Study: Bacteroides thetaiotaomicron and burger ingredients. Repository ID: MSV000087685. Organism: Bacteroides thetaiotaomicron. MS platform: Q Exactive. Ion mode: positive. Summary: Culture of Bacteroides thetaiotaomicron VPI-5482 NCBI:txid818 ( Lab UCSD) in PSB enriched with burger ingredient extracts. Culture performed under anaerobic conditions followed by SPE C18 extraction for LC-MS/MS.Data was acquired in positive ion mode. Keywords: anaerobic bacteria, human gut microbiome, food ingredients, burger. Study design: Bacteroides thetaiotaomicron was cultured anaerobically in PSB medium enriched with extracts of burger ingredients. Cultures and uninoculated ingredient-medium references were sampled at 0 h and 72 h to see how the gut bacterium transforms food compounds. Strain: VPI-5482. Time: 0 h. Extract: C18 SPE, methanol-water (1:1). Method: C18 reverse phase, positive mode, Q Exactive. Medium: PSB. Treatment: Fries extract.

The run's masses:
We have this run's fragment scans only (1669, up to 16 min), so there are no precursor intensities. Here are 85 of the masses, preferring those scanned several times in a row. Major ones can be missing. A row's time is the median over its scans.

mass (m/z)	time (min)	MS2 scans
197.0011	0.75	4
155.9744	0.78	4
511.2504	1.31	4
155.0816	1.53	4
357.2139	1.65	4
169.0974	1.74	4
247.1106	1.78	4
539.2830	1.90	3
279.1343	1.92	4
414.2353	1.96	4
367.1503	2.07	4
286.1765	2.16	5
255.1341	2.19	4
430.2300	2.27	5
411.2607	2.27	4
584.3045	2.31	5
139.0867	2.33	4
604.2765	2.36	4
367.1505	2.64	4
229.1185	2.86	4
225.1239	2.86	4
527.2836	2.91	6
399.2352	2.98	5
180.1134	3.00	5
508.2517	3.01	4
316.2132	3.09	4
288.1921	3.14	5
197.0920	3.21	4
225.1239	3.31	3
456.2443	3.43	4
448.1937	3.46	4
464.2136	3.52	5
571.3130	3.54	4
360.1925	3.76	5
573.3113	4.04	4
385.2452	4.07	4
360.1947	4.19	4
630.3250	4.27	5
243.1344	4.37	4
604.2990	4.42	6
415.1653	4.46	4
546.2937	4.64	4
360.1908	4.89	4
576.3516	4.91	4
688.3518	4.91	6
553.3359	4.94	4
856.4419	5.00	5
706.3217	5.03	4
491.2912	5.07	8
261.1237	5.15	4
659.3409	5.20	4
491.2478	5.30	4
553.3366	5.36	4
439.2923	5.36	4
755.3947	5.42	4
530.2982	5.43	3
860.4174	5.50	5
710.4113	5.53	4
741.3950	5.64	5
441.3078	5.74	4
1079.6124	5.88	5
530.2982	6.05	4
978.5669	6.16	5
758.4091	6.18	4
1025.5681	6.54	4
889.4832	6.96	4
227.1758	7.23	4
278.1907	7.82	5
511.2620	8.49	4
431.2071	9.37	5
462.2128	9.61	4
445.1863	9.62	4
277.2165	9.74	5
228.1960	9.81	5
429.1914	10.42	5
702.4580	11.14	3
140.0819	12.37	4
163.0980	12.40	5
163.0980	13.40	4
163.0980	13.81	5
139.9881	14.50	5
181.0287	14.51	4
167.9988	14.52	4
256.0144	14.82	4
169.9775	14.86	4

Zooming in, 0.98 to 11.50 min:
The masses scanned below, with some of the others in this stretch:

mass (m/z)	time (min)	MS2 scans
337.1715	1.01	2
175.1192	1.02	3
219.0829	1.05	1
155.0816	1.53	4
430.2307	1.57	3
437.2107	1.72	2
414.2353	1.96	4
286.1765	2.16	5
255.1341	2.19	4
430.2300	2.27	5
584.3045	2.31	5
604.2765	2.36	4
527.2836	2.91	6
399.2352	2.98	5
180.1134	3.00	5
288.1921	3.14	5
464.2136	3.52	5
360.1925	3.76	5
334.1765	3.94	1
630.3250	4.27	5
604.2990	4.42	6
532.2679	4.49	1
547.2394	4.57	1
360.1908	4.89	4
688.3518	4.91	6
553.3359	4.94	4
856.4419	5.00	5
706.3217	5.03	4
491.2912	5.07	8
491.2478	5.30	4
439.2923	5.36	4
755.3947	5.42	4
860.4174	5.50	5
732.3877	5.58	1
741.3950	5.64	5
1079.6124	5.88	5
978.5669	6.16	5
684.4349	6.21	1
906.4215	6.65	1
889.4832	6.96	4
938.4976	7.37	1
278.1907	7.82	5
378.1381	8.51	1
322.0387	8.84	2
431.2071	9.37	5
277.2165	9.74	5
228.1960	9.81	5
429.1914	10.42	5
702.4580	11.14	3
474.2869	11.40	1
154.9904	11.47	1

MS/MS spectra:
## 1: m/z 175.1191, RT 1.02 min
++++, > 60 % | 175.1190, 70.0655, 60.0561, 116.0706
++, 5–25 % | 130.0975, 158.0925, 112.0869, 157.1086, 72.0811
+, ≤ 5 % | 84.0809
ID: Arginine, C6H14N4O2, [M+H]+, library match (level 2). SMILES N=C(N)NCCCC(N)C(=O)O A positional isomer or stereoisomer could give the same spectrum.
Fragment ions: 70.0655 = C4H8N+ loss of C2H7N3O2 | 72.0811 = C4H10N+ loss of C2H5N3O2 | 112.0869 = C5H10N3+ loss of CH5NO2 | 116.0706 = C5H10NO2+ loss of CH5N3 | 130.0975 = C5H12N3O+ loss of CH3NO | 157.1086 = C6H13N4O+ loss of H2O | 158.0925 = C6H12N3O2+ loss of NH3 | 175.1190 = precursor

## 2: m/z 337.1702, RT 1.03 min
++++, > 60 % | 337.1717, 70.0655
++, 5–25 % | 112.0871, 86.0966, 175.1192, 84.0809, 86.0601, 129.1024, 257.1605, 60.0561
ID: Low-mass fragments fit 129.1024 C6H13N2O+, 112.0871 C5H10N3+, 86.0966 C5H12N+, 86.0601 C4H8NO+, 84.0809 C5H10N+, 70.0655 C4H8N+. Candidate ion formulas, none certain: C16H25N4O2S+, score 0.49.

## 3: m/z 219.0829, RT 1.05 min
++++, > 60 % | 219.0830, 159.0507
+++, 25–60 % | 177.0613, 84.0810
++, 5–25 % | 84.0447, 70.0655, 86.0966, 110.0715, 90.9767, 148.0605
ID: Comes out with scan 1, and together they fit one molecule, C6H14N4O2, as [M+H]+ there and [M+2Na-H]+ here. Without that clue: No annotation.

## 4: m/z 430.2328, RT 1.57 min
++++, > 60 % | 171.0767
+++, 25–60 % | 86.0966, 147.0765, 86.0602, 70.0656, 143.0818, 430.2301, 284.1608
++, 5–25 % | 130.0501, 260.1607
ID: Low-mass fragments fit 171.0767 C7H11N2O3+, 147.0765 C5H11N2O3+, 143.0818 C6H11N2O2+, 130.0501 C5H8NO3+, 86.0966 C5H12N+, 86.0602 C4H8NO+, 70.0656 C4H8N+.

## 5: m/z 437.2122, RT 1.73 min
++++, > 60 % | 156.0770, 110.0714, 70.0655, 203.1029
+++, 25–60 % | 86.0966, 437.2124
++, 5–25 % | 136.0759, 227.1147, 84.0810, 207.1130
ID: Low-mass fragments fit 156.0770 C6H10N3O2+, 136.0759 C8H10NO+, 110.0714 C5H8N3+, 86.0966 C5H12N+, 84.0810 C5H10N+, 70.0655 C4H8N+.

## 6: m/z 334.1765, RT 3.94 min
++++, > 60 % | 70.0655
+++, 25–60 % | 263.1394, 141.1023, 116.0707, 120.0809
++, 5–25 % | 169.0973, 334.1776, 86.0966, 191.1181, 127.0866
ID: [M+H]+ of C17H23N3O4; a weak lead is Ala-Phe-Pro, CC(N)C(=O)NC(Cc1ccccc1)C(=O)N1CCCC1C(=O)O or something close to it. Estimated probability 0.52.
Fragment ions: 70.0655 = C4H8N+ | 86.0966 = C5H12N+ | 116.0707 = C5H10NO2+ | 120.0809 = C8H10N+ | 127.0866 = C6H11N2O+ | 141.1023 = C7H13N2O+ loss of C10H11NO3 | 169.0973 = C8H13N2O2+ loss of C9H11NO2 | 191.1181 = C11H15N2O+ loss of C6H9NO3 | 263.1394 = C14H19N2O3+ loss of C3H5NO | 334.1776 = precursor
Candidates for C17H23N3O4 [M+H]+, with the chance of each: Ala-Phe-Pro, CC(N)C(=O)NC(Cc1ccccc1)C(=O)N1CCCC1C(=O)O 0.26 | Ala-Pro-Phe, CC(N)C(=O)N1CCCC1C(=O)NC(Cc1ccccc1)C(=O)O 0.22 | something else 0.52

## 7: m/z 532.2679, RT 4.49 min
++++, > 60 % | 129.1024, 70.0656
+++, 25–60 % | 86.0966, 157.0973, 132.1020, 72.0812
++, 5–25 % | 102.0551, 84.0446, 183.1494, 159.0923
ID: Low-mass fragments fit 159.0923 C10H11N2+, 157.0973 C7H13N2O2+, 132.1020 C6H14NO2+, 129.1024 C6H13N2O+, 102.0551 C4H8NO2+, 86.0966 C5H12N+, 84.0446 C4H6NO+, 72.0812 C4H10N+, 70.0656 C4H8N+.

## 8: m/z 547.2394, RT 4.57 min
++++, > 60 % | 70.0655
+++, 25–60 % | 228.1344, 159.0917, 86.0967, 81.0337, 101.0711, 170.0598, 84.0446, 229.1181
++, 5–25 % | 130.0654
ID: Low-mass fragments fit 159.0917 C10H11N2+, 130.0654 C9H8N+, 101.0711 C4H9N2O+, 86.0967 C5H12N+, 84.0446 C4H6NO+, 81.0337 C5H5O+, 70.0655 C4H8N+.

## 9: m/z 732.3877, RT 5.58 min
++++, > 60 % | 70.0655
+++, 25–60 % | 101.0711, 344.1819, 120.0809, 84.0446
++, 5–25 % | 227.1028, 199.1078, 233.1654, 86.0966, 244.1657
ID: [M+Na]+ of C33H55N7O10; a weak lead is CC(C)CC(NC(=O)C(NC(=O)C1CCCN1C(=O)C(N)CCC(=O)O)C(C)C)C(=O)NCC(=O)N1CCCC1C(=O)NC(C(=O)O)C(C)C or something close to it. This ion alone may not settle the call. Estimated probability 0.52.
Fragment ions: 70.0655 = C4H8N+ | 84.0446 = C4H6NO+ | 86.0966 = C5H12N+ | 101.0711 = C4H9N2O+ | 120.0809 = C8H10N+ | 199.1078 = C9H15N2O3+ | 233.1654 = C14H21N2O+ | 244.1657 = C11H22N3O3+

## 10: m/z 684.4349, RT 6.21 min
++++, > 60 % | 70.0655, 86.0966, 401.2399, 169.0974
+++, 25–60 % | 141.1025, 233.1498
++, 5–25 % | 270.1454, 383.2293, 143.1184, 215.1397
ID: Low-mass fragments fit 169.0974 C8H13N2O2+, 143.1184 C7H15N2O+, 141.1025 C7H13N2O+, 86.0966 C5H12N+, 70.0655 C4H8N+.

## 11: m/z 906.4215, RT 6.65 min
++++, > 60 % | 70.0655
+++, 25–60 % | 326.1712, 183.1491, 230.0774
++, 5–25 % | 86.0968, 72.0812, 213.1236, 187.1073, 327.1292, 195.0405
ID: Low-mass fragments fit 86.0968 C5H12N+, 72.0812 C4H10N+, 70.0655 C4H8N+.

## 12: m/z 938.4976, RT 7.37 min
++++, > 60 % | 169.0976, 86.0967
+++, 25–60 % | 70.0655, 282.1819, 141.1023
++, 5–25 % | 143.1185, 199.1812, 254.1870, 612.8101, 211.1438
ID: Best ion formula, uncertain: C46H68N9O12+. This ion alone may not settle the call. Estimated probability 0.55.
Fragment ions: 70.0655 = C4H8N+ | 86.0967 = C5H12N+ | 141.1023 = C7H13N2O+ | 143.1185 = C7H15N2O+ | 169.0976 = C8H13N2O2+ | 199.1812 = C11H23N2O+ | 211.1438 = C11H19N2O2+ | 254.1870 = C13H24N3O2+ | 282.1819 = C14H24N3O3+

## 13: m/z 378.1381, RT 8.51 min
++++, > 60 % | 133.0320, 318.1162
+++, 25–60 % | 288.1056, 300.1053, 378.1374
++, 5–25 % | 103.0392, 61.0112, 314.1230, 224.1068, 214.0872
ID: C19H24NO5S+; most likely C19H23NO5S as [M+H]+. No structure assigned. Estimated probability 0.78.
Fragment ions: 61.0112 = C2H5S+ | 103.0392 = C4H7O3+ | 133.0320 = C5H9O2S+ | 214.0872 = C13H12NO2+ loss of C6H12O3S | 224.1068 = C15H14NO+ loss of C4H10O4S | 288.1056 = C16H18NO2S+ loss of C3H6O3 | 300.1053 = C17H18NO2S+ loss of C2H6O3 | 318.1162 = C17H20NO3S+ loss of C2H4O2 | 378.1374 = precursor

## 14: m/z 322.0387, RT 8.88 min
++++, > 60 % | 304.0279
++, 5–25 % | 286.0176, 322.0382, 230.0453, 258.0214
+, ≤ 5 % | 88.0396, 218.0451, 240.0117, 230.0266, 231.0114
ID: C14H12NO6S+; most likely C14H11NO6S as [M+H]+. No structure assigned. Estimated probability 0.86.
Fragment ions: 88.0396 = C3H6NO2+ | 230.0453 = C12H8NO4+ loss of C2H4O2S | 258.0214 = C13H8NO3S+ loss of CH2O2 + H2O | 286.0176 = C14H8NO4S+ loss of 2 H2O | 304.0279 = C14H10NO5S+ loss of H2O | 322.0382 = precursor

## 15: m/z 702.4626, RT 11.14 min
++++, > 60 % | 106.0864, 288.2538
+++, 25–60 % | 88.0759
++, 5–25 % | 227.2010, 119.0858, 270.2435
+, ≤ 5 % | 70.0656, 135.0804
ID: Low-mass fragments fit 119.0858 C9H11+, 106.0864 C4H12NO2+, 88.0759 C4H10NO+. Candidate ion formulas, none certain: C33H68NO14+, score 0.12.

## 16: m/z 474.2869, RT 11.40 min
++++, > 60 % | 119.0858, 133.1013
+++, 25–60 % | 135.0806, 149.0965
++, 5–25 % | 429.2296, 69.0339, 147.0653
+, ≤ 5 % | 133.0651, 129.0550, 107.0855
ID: Best ion formula, uncertain: C27H40NO6+. Estimated probability 0.81.
Fragment ions: 69.0339 = C4H5O+ | 107.0855 = C8H11+ | 119.0858 = C9H11+ | 129.0550 = C6H9O3+ | 133.0651 = C9H9O+ | 133.1013 = C10H13+ | 135.0806 = C9H11O+ | 147.0653 = C6H11O4+ | 149.0965 = C10H13O+

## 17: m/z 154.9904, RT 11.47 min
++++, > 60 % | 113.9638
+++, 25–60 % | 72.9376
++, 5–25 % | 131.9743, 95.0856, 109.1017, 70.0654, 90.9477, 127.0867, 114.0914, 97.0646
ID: Reads as iron adduct ion (FeC4H7N2O+). Estimated probability 0.96.

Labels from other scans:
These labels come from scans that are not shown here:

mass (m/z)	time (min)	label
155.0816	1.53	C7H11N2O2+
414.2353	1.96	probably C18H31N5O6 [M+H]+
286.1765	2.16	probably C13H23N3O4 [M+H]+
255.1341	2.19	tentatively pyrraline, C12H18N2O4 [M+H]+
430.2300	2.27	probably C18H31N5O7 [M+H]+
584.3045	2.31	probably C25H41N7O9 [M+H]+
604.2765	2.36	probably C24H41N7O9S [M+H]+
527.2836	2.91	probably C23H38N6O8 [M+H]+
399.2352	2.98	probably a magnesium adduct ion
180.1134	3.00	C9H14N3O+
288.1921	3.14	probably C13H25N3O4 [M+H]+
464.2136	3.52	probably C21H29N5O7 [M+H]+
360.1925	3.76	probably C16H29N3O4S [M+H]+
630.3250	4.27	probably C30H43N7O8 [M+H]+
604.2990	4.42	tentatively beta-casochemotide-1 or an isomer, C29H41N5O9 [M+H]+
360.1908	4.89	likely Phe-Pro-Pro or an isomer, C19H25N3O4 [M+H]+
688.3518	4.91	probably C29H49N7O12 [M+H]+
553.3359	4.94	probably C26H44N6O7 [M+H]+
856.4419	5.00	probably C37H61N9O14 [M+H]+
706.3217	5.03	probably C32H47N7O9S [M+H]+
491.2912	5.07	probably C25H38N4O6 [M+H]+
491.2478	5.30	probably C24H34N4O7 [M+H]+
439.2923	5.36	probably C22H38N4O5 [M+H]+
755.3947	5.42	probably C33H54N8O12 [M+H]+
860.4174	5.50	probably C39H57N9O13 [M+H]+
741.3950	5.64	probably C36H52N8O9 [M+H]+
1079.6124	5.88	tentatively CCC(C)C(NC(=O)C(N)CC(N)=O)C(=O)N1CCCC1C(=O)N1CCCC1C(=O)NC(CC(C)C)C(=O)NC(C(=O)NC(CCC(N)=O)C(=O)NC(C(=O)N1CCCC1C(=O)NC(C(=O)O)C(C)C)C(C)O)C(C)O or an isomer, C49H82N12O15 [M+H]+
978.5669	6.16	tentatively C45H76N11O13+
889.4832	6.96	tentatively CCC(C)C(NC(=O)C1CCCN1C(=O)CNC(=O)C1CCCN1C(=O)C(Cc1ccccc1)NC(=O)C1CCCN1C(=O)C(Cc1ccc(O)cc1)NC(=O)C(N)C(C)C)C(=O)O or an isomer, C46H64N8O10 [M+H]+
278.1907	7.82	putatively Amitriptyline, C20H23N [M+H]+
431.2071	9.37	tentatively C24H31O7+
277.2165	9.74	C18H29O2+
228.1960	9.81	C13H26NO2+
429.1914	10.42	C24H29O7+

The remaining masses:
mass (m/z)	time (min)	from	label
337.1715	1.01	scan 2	unassigned
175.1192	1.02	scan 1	putatively Arginine, C6H14N4O2 [M+H]+
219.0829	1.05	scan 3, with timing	probably [M+2Na-H]+ of the molecule that gives 175.1192 (putatively Arginine)
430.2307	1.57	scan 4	unassigned
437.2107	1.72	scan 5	unassigned
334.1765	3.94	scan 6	tentatively Ala-Phe-Pro or an isomer, C17H23N3O4 [M+H]+
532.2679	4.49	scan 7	unassigned
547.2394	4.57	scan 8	unassigned
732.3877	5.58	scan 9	tentatively CC(C)CC(NC(=O)C(NC(=O)C1CCCN1C(=O)C(N)CCC(=O)O)C(C)C)C(=O)NCC(=O)N1CCCC1C(=O)NC(C(=O)O)C(C)C or an isomer, C33H55N7O10 [M+Na]+
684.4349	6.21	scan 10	unassigned
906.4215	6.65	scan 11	unassigned
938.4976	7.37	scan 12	tentatively C46H68N9O12+
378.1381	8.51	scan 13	probably C19H23NO5S [M+H]+
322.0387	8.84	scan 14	probably C14H11NO6S [M+H]+
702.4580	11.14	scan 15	unassigned
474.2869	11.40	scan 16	tentatively C27H40NO6+
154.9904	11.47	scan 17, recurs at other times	probably an iron adduct ion (perhaps background, or a peak's tail)

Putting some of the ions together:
- At 1.02 min, 2 masses probably come from one molecule, putatively Arginine (C6H14N4O2): 175.1192 [M+H]+ and 219.0829 [M+2Na-H]+.